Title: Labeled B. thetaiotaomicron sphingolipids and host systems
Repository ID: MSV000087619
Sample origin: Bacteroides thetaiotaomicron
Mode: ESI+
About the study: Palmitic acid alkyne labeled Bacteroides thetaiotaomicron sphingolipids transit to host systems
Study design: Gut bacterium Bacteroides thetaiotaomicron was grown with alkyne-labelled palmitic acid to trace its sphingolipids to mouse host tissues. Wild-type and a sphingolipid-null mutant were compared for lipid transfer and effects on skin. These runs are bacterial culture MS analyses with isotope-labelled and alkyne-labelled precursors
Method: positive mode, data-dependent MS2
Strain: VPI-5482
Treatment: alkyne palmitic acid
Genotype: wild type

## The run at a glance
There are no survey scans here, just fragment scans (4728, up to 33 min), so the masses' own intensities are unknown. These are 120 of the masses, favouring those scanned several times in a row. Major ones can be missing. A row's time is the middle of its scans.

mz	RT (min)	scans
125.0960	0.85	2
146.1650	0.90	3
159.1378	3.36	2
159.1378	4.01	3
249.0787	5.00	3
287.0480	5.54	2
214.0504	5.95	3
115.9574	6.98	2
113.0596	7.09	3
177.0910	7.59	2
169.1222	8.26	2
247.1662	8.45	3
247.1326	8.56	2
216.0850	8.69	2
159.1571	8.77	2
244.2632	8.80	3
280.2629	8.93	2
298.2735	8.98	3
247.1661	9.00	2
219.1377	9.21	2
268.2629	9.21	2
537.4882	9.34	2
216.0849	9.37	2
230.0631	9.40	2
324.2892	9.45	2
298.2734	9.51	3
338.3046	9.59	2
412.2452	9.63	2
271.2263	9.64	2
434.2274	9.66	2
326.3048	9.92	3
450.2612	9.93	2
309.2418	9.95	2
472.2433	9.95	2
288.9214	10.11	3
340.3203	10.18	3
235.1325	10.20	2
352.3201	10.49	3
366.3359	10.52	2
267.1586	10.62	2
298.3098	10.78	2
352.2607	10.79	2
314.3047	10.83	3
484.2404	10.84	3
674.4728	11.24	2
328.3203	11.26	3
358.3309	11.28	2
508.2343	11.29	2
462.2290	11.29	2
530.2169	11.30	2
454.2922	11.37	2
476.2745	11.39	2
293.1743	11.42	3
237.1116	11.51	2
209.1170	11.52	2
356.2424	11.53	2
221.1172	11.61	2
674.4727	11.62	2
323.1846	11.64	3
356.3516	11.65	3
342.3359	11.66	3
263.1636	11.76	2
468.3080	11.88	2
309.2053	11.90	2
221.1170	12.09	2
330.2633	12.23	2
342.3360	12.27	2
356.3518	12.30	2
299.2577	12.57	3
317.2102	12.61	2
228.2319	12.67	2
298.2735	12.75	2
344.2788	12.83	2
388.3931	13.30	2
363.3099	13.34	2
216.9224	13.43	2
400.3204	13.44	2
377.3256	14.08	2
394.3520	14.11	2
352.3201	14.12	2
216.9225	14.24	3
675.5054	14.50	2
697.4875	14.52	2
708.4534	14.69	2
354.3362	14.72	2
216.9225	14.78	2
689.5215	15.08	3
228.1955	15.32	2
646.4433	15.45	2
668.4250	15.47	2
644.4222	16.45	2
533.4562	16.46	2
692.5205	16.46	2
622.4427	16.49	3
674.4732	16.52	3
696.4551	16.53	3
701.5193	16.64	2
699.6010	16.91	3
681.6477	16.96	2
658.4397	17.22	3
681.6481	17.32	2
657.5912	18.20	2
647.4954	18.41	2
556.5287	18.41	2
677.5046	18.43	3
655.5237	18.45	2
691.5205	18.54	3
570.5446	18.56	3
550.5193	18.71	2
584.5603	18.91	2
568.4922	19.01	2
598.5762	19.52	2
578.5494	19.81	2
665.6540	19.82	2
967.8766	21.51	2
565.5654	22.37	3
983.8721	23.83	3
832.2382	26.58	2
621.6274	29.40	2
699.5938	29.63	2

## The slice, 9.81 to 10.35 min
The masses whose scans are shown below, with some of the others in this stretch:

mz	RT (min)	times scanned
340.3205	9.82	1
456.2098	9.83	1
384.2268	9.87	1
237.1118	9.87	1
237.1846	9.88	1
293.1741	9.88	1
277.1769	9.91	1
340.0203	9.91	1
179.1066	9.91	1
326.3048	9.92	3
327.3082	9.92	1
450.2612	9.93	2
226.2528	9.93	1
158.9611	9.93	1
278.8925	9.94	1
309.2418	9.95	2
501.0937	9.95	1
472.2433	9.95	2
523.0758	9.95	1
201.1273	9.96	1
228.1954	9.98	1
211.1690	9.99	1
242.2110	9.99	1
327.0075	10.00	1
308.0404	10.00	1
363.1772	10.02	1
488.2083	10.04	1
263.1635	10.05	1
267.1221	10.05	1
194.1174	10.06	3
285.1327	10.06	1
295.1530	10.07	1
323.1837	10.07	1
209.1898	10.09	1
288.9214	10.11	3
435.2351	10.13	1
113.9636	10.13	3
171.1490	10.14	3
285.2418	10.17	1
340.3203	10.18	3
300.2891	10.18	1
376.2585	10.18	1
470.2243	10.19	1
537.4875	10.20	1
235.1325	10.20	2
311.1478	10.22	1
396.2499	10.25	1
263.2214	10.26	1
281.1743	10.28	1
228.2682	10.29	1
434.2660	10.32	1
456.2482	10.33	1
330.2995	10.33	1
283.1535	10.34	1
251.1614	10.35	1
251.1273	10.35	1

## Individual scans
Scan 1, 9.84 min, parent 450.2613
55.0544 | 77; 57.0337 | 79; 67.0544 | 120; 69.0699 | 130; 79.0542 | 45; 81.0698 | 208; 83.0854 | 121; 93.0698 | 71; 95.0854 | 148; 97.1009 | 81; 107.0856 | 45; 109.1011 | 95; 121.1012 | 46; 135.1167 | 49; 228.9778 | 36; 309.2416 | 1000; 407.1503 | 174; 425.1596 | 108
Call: [M+H]+ of LPE 16:2, C21H40NO7P (rule-based lipid annotation).
Peaks: 55.0544 C4H7+ | 57.0337 C3H5O+ | 67.0544 C5H7+ | 69.0699 C5H9+ | 79.0542 C6H7+ | 81.0698 C6H9+ | 83.0854 C6H11+ | 93.0698 C7H9+ | 95.0854 C7H11+ | 97.1009 C7H13+ | 107.0856 C8H11+ | 109.1011 C8H13+ | 121.1012 C9H13+ | 135.1167 C10H15+ | 309.2416 C19H33O3+

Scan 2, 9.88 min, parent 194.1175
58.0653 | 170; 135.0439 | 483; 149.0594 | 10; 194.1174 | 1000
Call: Tentatively (4-carboxyphenyl)methyl-trimethylazanium, C[N+](C)(C)Cc1ccc(C(=O)O)cc1 or a related isomer (C11H16NO2, [M]+).
Candidates for C11H16NO2 [M]+, with the chance of each: 35% (4-carboxyphenyl)methyl-trimethylazanium, C[N+](C)(C)Cc1ccc(C(=O)O)cc1 | 6% (3-carboxyphenyl)methyl-trimethylazanium, C[N+](C)(C)Cc1cccc(C(=O)O)c1 | 59% none of these
Peaks: 58.0653 C3H8N+ | 135.0439 C8H7O2+ (C3H9N lost) | 194.1174 precursor

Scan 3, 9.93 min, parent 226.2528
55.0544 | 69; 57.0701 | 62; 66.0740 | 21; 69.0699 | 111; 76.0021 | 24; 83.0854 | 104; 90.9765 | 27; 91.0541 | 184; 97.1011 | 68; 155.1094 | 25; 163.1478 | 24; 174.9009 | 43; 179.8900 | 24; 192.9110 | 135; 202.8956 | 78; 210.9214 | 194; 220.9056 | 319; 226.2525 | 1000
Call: Tentative composition C15H32N+.

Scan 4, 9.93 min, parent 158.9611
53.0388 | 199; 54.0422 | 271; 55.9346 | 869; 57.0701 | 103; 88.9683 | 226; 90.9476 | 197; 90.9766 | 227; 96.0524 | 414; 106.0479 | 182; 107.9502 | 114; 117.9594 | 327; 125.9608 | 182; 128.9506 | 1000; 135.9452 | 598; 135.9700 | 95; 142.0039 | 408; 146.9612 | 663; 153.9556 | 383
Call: Likely inorganic or metal-containing ion.

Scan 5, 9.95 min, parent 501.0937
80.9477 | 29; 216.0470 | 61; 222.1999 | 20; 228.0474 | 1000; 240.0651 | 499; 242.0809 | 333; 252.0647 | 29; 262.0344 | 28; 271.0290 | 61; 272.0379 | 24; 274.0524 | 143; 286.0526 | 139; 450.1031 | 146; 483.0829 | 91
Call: Level 4: C16H17FN8O8S | [M+H]+.
Peaks: 450.1031 C16H15FN8O7+• | 483.0829 C16H16FN8O7S+ (H2O lost)

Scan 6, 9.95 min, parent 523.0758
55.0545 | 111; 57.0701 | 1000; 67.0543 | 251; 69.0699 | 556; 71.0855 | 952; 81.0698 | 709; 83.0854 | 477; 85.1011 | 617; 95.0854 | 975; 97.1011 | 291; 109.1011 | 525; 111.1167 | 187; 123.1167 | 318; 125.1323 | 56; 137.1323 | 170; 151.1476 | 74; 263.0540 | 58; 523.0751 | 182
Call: Comes out with scan 5, and the two masses fit one molecule, C16H17FN8O8S, as [M+H]+ there and [M+Na]+ here. From this scan alone: Ranked ion formulas (unconfirmed): C15H23O20+ 0.13. By mass alone: 151.1476 C11H19+, 137.1323 C10H17+, 125.1323 C9H17+, 123.1167 C9H15+, 111.1167 C8H15+, 109.1011 C8H13+, 97.1011 C7H13+, 95.0854 C7H11+, 85.1011 C6H13+, 83.0854 C6H11+, 81.0698 C6H9+, 71.0855 C5H11+, 69.0699 C5H9+, 67.0543 C5H7+, 57.0701 C4H9+, 55.0545 C4H7+.

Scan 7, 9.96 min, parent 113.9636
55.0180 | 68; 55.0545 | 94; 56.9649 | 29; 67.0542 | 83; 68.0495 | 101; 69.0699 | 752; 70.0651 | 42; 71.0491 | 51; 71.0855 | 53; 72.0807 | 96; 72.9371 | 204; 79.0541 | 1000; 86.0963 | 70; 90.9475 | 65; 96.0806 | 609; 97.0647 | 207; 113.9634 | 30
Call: Probably not a sample metabolite as such: iron adduct ion, FeC2H4NO+.

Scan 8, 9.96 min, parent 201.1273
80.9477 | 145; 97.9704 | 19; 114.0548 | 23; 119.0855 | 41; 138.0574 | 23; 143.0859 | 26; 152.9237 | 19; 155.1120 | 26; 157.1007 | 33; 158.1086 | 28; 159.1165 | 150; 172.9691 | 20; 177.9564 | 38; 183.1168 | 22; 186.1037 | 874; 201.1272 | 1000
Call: Ion formula C14H17O+; adduct and structure open.
Candidates for C14H16O [M+H]+, with the chance of each: 16% 4,4,6,7-tetramethylnaphthalen-1-one, Cc1cc2c(cc1C)C(C)(C)C=CC2=O | 6% 2,4,6,7-tetramethylnaphthalen-1-ol, Cc1cc2c(C)cc(C)c(O)c2cc1C | 4% 2,3,6,8-tetramethylnaphthalen-1-ol, Cc1cc(C)c2c(O)c(C)c(C)cc2c1 | 74% none of these
Peaks: 119.0855 C9H11+ (C5H6O lost) | 159.1165 C12H15+ (C2H2O lost) | 186.1037 C13H14O+• | 201.1272 precursor

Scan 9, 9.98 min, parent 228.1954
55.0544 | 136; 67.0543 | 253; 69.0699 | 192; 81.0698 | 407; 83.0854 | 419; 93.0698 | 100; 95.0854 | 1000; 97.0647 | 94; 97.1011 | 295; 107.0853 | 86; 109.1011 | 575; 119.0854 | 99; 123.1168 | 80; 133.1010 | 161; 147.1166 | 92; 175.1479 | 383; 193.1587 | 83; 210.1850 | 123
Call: Ion formula C13H26NO2+; adduct and structure open. Class: Fatty Acyls.
Peaks: 55.0544 C4H7+ | 67.0543 C5H7+ | 69.0699 C5H9+ | 81.0698 C6H9+ | 83.0854 C6H11+ | 93.0698 C7H9+ | 95.0854 C7H11+ | 97.0647 C6H9O+ | 97.1011 C7H13+ | 107.0853 C8H11+ | 109.1011 C8H13+ | 119.0854 C9H11+ | 123.1168 C9H15+ | 133.1010 C10H13+ | 147.1166 C11H15+ | 175.1479 C13H19+ (2 H2O + NH3 lost) | 193.1587 C13H21O+ (H2O + NH3 lost) | 210.1850 C13H24NO+ (H2O lost)

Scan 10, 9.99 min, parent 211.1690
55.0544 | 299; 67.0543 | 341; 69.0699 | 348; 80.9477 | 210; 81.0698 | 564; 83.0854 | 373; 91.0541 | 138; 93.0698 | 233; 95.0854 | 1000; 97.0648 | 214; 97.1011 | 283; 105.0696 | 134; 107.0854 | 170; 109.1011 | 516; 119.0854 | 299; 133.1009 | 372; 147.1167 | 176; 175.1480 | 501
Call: Likely the lipid FA 13:1;O (C13H24O3, [M+H-H2O]+).
Peaks: 55.0544 C4H7+ | 67.0543 C5H7+ | 69.0699 C5H9+ | 81.0698 C6H9+ | 83.0854 C6H11+ | 91.0541 C7H7+ | 93.0698 C7H9+ | 95.0854 C7H11+ | 97.0648 C6H9O+ | 97.1011 C7H13+ | 105.0696 C8H9+ | 107.0854 C8H11+ | 109.1011 C8H13+ | 133.1009 C10H13+ | 147.1167 C11H15+ | 175.1480 C13H19+ (2 H2O lost)

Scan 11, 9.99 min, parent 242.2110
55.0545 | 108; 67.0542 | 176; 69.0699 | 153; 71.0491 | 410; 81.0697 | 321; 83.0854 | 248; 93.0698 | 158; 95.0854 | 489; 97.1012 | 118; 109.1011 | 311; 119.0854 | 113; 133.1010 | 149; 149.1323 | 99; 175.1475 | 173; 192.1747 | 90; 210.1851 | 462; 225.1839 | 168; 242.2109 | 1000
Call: Ion formula C14H28NO2+; adduct and structure open.
Peaks: 55.0545 C4H7+ | 67.0542 C5H7+ | 69.0699 C5H9+ | 71.0491 C4H7O+ | 81.0697 C6H9+ | 83.0854 C6H11+ | 93.0698 C7H9+ | 95.0854 C7H11+ | 97.1012 C7H13+ | 109.1011 C8H13+ | 119.0854 C9H11+ | 133.1010 C10H13+ | 149.1323 C11H17+ | 175.1475 C13H19+ | 192.1747 C13H22N+ | 210.1851 C13H24NO+ (CH4O lost) | 225.1839 C14H25O2+ (NH3 lost) | 242.2109 precursor

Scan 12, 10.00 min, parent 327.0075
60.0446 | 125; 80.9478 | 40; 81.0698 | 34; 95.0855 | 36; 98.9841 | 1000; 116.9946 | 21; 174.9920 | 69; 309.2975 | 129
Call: Ion formula C9H19Cl3O4P+; adduct and structure open. Class: Organic phosphoric acids and derivatives.
Candidates for C9H18Cl3O4P [M+H]+, with the chance of each: 28% Tris(1-chloro-2-propyl)phosphate, CC(CCl)OP(=O)(OC(C)CCl)OC(C)CCl | 5% bis(1-chloropropan-2-yl) 2-chloropropyl phosphate, CC(Cl)COP(=O)(OC(C)CCl)OC(C)CCl | 4% Tris(2-chloropropyl) phosphate, CC(Cl)COP(=O)(OCC(C)Cl)OCC(C)Cl | 63% none of these

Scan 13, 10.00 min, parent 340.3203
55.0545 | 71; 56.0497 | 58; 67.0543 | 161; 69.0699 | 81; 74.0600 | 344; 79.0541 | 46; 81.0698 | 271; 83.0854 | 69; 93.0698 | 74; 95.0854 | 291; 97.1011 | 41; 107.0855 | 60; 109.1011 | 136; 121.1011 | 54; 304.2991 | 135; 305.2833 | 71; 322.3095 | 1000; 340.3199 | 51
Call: A weak lead: SPB 21:2;O2, C21H41NO2, [M+H]+.
Peaks: 55.0545 C4H7+ | 56.0497 C3H6N+ | 67.0543 C5H7+ | 69.0699 C5H9+ | 74.0600 C3H8NO+ | 79.0541 C6H7+ | 81.0698 C6H9+ | 83.0854 C6H11+ | 93.0698 C7H9+ | 95.0854 C7H11+ | 97.1011 C7H13+ | 107.0855 C8H11+ | 109.1011 C8H13+ | 121.1011 C9H13+ | 304.2991 C21H38N+ (2 H2O lost) | 305.2833 C21H37O+ (H2O + NH3 lost) | 322.3095 C21H40NO+ (H2O lost) | 340.3199 precursor

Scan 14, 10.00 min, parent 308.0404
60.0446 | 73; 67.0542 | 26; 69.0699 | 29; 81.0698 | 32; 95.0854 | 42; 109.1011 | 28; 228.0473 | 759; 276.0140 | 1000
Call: Ranked ion formulas (unconfirmed): C14H14NO3S2+ 0.78. If right, neutral C14H13NO3S2, [M+H]+. If C14H14NO3S2+: assigned ions: 276.0140 C13H10NO2S2+, 228.0473 C13H10NOS+, 60.0446 C2H6NO+. Neutral losses: CH4O to 276.0140.

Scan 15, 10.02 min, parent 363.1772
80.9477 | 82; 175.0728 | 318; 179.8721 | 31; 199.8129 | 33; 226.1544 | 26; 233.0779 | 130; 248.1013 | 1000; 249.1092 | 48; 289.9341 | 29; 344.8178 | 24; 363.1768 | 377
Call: Ion C18H28NaO6+, likely [M+Na]+ of C18H28O6; structure open.
Peaks: 175.0728 C9H12NaO2+ | 233.0779 C11H14NaO4+ | 248.1013 C12H17NaO4+• | 249.1092 C12H18NaO4+ | 363.1768 precursor

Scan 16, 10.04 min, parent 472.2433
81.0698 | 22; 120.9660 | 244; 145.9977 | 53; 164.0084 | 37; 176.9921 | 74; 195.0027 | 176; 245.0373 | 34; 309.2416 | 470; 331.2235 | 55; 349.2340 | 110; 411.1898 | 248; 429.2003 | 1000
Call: Appears at about the same time as scan 1, and the two masses fit one molecule, C21H40NO7P, as [M+H]+ there and [M+Na]+ here. A weak lead: LPE 16:2, C21H40NO7P, [M+Na]+.
Peaks: 145.9977 C2H6NNaO3P+ | 176.9921 C3H7NaO5P+ | 195.0027 C3H9NaO6P+ | 309.2416 C19H33O3+ | 331.2235 C19H32NaO3+ | 349.2340 C19H34NaO4+ | 411.1898 C19H33NaO6P+ (C2H7NO lost) | 429.2003 C19H35NaO7P+ (C2H5N lost)

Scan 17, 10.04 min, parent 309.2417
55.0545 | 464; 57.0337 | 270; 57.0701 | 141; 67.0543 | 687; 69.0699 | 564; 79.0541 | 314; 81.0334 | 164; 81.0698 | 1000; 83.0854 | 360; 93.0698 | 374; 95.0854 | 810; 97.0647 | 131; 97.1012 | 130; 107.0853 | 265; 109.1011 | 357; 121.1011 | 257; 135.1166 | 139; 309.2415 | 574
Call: Ion formula C19H33O3+; adduct and structure open. May be an in-source fragment.
Peaks: 55.0545 C4H7+ | 57.0337 C3H5O+ | 57.0701 C4H9+ | 67.0543 C5H7+ | 69.0699 C5H9+ | 79.0541 C6H7+ | 81.0334 C5H5O+ | 81.0698 C6H9+ | 83.0854 C6H11+ | 93.0698 C7H9+ | 95.0854 C7H11+ | 97.0647 C6H9O+ | 97.1012 C7H13+ | 107.0853 C8H11+ | 109.1011 C8H13+ | 121.1011 C9H13+ | 135.1166 C10H15+ | 309.2415 precursor

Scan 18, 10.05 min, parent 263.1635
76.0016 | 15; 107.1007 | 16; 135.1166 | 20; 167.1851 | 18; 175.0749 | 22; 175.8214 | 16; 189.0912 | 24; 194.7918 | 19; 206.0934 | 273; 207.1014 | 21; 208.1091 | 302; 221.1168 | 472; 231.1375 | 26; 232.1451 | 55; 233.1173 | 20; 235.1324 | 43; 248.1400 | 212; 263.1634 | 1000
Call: Ion formula C16H23O3+; adduct and structure open.
Peaks: 135.1166 C10H15+ | 175.0749 C11H11O2+ (C5H12O lost) | 189.0912 C12H13O2+ (C4H10O lost) | 206.0934 C12H14O3+• | 207.1014 C12H15O3+ (C4H8 lost) | 208.1091 C12H16O3+• | 221.1168 C13H17O3+ (C3H6 lost) | 231.1375 C15H19O2+ (CH4O lost) | 232.1451 C15H20O2+• | 233.1173 C14H17O3+ (C2H6 lost) | 235.1324 C14H19O3+ (C2H4 lost) | 248.1400 C15H20O3+• | 263.1634 precursor

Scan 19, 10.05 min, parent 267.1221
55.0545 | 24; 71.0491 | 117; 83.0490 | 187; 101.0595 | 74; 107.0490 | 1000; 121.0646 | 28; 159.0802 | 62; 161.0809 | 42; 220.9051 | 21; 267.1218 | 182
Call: Level 3: related to the [M+H-H2O]+ ion of Phomopsolid B, CC=C(C)C(=O)OC1C=CC(=O)OC1C=CC(O)C(C)O, with -C (-12.0000 Da). 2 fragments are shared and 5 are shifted. That gives C14H19O5+. The scaffold is a hypothesis.
Peaks: 55.0545 C4H7+ | 71.0491 C4H7O+ | 83.0490 C5H7O+ | 101.0595 C5H9O2+ | 107.0490 C7H7O+ | 121.0646 C8H9O+ | 267.1218 precursor

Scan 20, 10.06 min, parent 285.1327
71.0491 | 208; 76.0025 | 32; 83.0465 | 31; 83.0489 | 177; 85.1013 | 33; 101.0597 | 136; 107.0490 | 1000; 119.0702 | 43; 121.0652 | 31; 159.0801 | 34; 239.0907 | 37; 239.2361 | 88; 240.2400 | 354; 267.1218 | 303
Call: Ion C14H21O6+, likely [M+H]+ of C14H20O6; structure open. Class: Fatty Acyls.
Candidates for C14H20O6 [M+H]+, with the chance of each: 18% O=C(CCc1ccc(O)cc1)OCC(CO)(CO)CO (in silico) | 82% none of these
Peaks: 71.0491 C4H7O+ | 83.0489 C5H7O+ | 101.0597 C5H9O2+ | 107.0490 C7H7O+ | 119.0702 C5H11O3+ | 267.1218 C14H19O5+ (H2O lost)

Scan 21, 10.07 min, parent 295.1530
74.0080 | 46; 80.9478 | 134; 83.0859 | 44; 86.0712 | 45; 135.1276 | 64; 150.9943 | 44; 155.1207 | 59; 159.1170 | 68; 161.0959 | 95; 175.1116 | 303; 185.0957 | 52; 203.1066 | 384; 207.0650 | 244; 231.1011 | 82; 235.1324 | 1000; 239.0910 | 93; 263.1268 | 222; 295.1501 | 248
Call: Ranked ion formulas (unconfirmed): C16H23O5+ 0.42. Neutral losses: CH4O to 263.1268, C2H4O2 to 235.1324. By mass alone: 159.1170 C12H15+.

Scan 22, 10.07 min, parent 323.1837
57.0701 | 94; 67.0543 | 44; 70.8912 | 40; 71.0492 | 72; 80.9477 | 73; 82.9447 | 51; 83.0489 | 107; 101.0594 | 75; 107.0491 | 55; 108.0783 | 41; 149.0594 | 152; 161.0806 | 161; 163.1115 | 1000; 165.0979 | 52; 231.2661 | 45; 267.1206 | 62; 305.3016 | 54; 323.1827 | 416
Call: Tentative composition C18H27O5+.
Candidates for C18H26O5 [M+H]+, with the chance of each: 14% CC(C)(C)c1cc(CCC(=O)OCC2(CO)COC2)ccc1O (in silico) | 86% none of these
Peaks: 57.0701 C4H9+ | 67.0543 C5H7+ | 71.0492 C4H7O+ | 83.0489 C5H7O+ | 101.0594 C5H9O2+ | 107.0491 C7H7O+ | 149.0594 C9H9O2+ | 161.0806 C7H13O4+ | 163.1115 C11H15O+ | 323.1827 precursor

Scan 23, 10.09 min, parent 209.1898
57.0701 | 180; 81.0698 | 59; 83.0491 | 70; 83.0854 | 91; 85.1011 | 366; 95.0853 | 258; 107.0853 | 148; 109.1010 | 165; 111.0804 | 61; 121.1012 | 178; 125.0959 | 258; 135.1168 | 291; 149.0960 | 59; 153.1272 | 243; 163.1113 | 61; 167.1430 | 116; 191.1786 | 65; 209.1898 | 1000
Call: Ion formula C14H25O+; adduct and structure open.
Peaks: 57.0701 C4H9+ | 81.0698 C6H9+ | 83.0491 C5H7O+ | 83.0854 C6H11+ | 85.1011 C6H13+ | 95.0853 C7H11+ | 107.0853 C8H11+ | 109.1010 C8H13+ | 111.0804 C7H11O+ (C7H14 lost) | 121.1012 C9H13+ (C5H12O lost) | 125.0959 C8H13O+ (C6H12 lost) | 135.1168 C10H15+ (C4H10O lost) | 153.1272 C10H17O+ (C4H8 lost) | 167.1430 C11H19O+ (C3H6 lost) | 191.1786 C14H23+ (H2O lost) | 209.1898 precursor

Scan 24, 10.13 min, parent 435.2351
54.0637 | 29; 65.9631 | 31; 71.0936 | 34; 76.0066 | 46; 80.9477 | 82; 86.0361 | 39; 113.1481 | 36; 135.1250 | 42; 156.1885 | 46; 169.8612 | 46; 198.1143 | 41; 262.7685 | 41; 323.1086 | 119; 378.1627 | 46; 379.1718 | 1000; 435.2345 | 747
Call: Tentative composition C22H36NaO7+.
Peaks: 379.1718 C18H28NaO7+ (C4H8 lost) | 435.2345 precursor

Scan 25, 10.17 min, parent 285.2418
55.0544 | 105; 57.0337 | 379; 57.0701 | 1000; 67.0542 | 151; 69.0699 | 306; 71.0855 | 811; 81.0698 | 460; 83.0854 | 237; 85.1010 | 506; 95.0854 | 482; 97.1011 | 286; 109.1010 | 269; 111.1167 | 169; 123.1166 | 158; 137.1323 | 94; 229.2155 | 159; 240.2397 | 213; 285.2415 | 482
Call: Ion formula C17H33O3+; adduct and structure open. Class: Glycerolipids. May be an in-source fragment.
Peaks: 55.0544 C4H7+ | 57.0337 C3H5O+ | 57.0701 C4H9+ | 67.0542 C5H7+ | 69.0699 C5H9+ | 71.0855 C5H11+ | 81.0698 C6H9+ | 83.0854 C6H11+ | 85.1010 C6H13+ | 95.0854 C7H11+ | 97.1011 C7H13+ | 109.1010 C8H13+ | 111.1167 C8H15+ | 123.1166 C9H15+ | 137.1323 C10H17+ | 229.2155 C14H29O2+ (C3H4O lost) | 285.2415 precursor

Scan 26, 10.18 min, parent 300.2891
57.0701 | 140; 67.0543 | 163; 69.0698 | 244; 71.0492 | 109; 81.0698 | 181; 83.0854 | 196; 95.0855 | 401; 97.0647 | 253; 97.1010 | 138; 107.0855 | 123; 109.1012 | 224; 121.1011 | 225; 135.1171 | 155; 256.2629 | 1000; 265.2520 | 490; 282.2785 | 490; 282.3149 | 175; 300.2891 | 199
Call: Ion formula C18H38NO2+; adduct and structure open.
Peaks: 57.0701 C4H9+ | 67.0543 C5H7+ | 69.0698 C5H9+ | 71.0492 C4H7O+ | 81.0698 C6H9+ | 83.0854 C6H11+ | 95.0855 C7H11+ | 97.0647 C6H9O+ | 97.1010 C7H13+ | 107.0855 C8H11+ | 109.1012 C8H13+ | 121.1011 C9H13+ | 135.1171 C10H15+ | 256.2629 C16H34NO+ (C2H4O lost) | 265.2520 C18H33O+ (H2O + NH3 lost) | 282.2785 C18H36NO+ (H2O lost) | 300.2891 precursor

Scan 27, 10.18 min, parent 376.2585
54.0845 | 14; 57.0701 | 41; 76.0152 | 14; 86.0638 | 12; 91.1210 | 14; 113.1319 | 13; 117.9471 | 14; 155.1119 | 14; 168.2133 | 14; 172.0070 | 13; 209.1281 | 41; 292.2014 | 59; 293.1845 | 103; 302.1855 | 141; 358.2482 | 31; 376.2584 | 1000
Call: Likely CC(C)(C)C(=O)Nc1cc(NC(=O)C(C)(C)C)cc(NC(=O)C(C)(C)C)c1 (C21H33N3O3, [M+H]+).
Candidates for C21H33N3O3 [M+H]+, with the chance of each: 74% CC(C)(C)C(=O)Nc1cc(NC(=O)C(C)(C)C)cc(NC(=O)C(C)(C)C)c1 | 26% none of these
Peaks: 57.0701 C4H9+ (piece *C(C)(C)C) | 113.1319 C8H17+ | 209.1281 C11H17N2O2+ | 292.2014 C16H26N3O2+ (piece *Nc1cc(NC(=O)C(C)(C)C)cc(NC(=O)C(C)(C)C)c1) | 302.1855 C17H24N3O2+ (C4H10O lost) | 358.2482 C21H32N3O2+ (H2O lost) | 376.2584 precursor

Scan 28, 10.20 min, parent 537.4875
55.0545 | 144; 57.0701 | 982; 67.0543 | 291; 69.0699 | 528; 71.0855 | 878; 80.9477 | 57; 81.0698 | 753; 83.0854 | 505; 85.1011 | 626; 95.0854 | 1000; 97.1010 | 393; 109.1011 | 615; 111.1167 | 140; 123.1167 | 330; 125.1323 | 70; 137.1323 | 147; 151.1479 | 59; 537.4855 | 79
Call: Ion formula C34H65O4+; adduct and structure open. Class: Glycerolipids.
Peaks: 55.0545 C4H7+ | 57.0701 C4H9+ | 67.0543 C5H7+ | 69.0699 C5H9+ | 71.0855 C5H11+ | 81.0698 C6H9+ | 83.0854 C6H11+ | 85.1011 C6H13+ | 95.0854 C7H11+ | 97.1010 C7H13+ | 109.1011 C8H13+ | 111.1167 C8H15+ | 123.1167 C9H15+ | 125.1323 C9H17+ | 137.1323 C10H17+ | 151.1479 C11H19+ | 537.4855 precursor

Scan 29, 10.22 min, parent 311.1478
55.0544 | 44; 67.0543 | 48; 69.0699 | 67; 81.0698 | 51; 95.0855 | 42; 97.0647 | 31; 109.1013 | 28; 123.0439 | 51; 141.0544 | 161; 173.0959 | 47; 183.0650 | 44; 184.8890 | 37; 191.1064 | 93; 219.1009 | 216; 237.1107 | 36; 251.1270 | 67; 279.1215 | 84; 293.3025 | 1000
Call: By mass alone: 141.0544 C7H9O3+, 123.0439 C7H7O2+, 81.0698 C6H9+, 69.0699 C5H9+.

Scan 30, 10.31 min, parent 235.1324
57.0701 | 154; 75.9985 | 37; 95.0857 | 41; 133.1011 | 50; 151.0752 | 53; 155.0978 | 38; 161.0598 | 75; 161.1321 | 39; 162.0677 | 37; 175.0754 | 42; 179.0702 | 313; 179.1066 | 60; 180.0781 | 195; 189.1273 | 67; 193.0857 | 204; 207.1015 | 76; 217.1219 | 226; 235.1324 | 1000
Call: Ion formula C14H19O3+; adduct and structure open.
Peaks: 57.0701 C4H9+ | 95.0857 C7H11+ | 133.1011 C10H13+ | 151.0752 C9H11O2+ (C5H8O lost) | 161.0598 C10H9O2+ (C4H10O lost) | 161.1321 C12H17+ (C2H2O3 lost) | 162.0677 C10H10O2+• | 175.0754 C11H11O2+ (C3H8O lost) | 179.0702 C10H11O3+ (C4H8 lost) | 179.1066 C11H15O2+ (C3H4O lost) | 180.0781 C10H12O3+• | 189.1273 C13H17O+ (CH2O2 lost) | 193.0857 C11H13O3+ (C3H6 lost) | 207.1015 C12H15O3+ (C2H4 lost) | 217.1219 C14H17O2+ (H2O lost) | 235.1324 precursor

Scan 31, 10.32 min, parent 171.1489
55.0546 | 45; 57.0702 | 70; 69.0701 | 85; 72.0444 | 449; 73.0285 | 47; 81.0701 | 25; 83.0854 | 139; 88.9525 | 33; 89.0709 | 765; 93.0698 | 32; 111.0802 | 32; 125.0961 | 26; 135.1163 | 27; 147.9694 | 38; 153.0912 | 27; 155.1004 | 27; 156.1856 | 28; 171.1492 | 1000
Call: Ion C9H19N2O+, likely [M+H]+ of C9H18N2O; structure open.
Candidates for C9H18N2O [M+H]+, with the chance of each: 35% 3-Cyclohexyl-1,1-dimethylurea, CN(C)C(=O)NC1CCCCC1 | 65% none of these
Peaks: 55.0546 C4H7+ | 57.0702 C4H9+ | 69.0701 C5H9+ | 72.0444 C3H6NO+ (C6H13N lost) | 83.0854 C6H11+ (C3H8N2O lost) | 89.0709 C3H9N2O+ (C6H10 lost) | 93.0698 C7H9+ | 111.0802 C7H11O+ (C2H8N2 lost) | 171.1492 precursor

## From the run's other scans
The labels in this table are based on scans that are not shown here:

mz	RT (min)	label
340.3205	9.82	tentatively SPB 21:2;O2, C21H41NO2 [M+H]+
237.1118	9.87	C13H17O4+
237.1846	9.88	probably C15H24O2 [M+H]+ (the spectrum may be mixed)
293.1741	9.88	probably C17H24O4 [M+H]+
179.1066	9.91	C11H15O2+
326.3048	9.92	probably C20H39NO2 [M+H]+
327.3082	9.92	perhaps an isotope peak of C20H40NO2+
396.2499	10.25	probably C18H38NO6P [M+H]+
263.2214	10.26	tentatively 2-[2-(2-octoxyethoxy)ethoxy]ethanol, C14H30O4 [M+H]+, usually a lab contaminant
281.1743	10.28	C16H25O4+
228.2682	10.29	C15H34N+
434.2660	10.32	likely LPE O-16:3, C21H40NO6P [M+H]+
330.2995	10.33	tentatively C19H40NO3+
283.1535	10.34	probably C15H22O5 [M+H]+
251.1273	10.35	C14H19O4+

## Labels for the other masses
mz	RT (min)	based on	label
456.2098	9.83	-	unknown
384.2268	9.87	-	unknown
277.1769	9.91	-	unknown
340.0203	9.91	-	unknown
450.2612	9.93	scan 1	LPE 16:2, C21H40NO7P [M+H]+
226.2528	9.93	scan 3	tentatively C15H32N+
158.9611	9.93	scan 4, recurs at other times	probably an inorganic or metal-containing ion (perhaps background, or a peak's tail)
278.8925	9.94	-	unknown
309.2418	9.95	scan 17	C19H33O3+
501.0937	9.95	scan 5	probably C16H17FN8O8S [M+H]+
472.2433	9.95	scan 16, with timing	probably [M+Na]+ of the molecule that gives 450.2612 (LPE 16:2)
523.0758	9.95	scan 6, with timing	probably [M+Na]+ of the molecule that gives 501.0937 (C16H17FN8O8S)
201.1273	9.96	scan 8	C14H17O+
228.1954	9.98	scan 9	C13H26NO2+
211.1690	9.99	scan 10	likely FA 13:1;O, C13H24O3 [M+H-H2O]+
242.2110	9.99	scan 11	C14H28NO2+
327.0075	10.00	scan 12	C9H19Cl3O4P+
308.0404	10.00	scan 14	unknown
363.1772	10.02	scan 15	probably C18H28O6 [M+Na]+
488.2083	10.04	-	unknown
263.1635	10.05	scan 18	C16H23O3+
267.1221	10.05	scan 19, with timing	probably [M+H-H2O]+ of the molecule that gives 285.1327 (C14H20O6)
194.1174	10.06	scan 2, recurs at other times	tentatively (4-carboxyphenyl)methyl-trimethylazanium or an isomer, C11H16NO2 [M]+, usually a lab contaminant (perhaps background, or a peak's tail)
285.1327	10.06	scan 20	probably C14H20O6 [M+H]+
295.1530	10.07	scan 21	unknown
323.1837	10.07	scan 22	tentatively C18H27O5+
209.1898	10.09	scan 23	C14H25O+
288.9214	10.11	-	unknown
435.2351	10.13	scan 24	tentatively C22H36NaO7+
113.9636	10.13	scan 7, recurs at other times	probably an iron adduct ion (perhaps background, or a peak's tail)
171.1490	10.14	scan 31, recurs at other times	probably C9H18N2O [M+H]+ (perhaps background, or a peak's tail)
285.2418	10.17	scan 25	C17H33O3+
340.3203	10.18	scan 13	tentatively SPB 21:2;O2, C21H41NO2 [M+H]+
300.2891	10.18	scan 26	C18H38NO2+
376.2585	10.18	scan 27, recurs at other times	likely CC(C)(C)C(=O)Nc1cc(NC(=O)C(C)(C)C)cc(NC(=O)C(C)(C)C)c1, C21H33N3O3 [M+H]+, usually a lab contaminant (perhaps background, or a peak's tail)
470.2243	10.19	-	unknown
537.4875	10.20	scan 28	C34H65O4+
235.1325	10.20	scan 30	C14H19O3+
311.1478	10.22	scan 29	unknown
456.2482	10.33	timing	probably [M+Na]+ of the molecule that gives 434.2660 (likely LPE O-16:3)
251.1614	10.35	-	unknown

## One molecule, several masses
- At 9.93 min, 2 masses probably come from one molecule, LPE 16:2 (C21H40NO7P): 450.2612 [M+H]+ and 472.2433 [M+Na]+.
- At 9.95 min, 2 masses probably come from one molecule, C16H17FN8O8S: 501.0937 [M+H]+ and 523.0758 [M+Na]+.
- At 10.06 min, 2 masses probably come from one molecule, C14H20O6: 285.1327 [M+H]+ and 267.1221 [M+H-H2O]+.
- At 10.32 min, 2 masses probably come from one molecule, likely LPE O-16:3 (C21H40NO6P): 434.2660 [M+H]+ and 456.2482 [M+Na]+.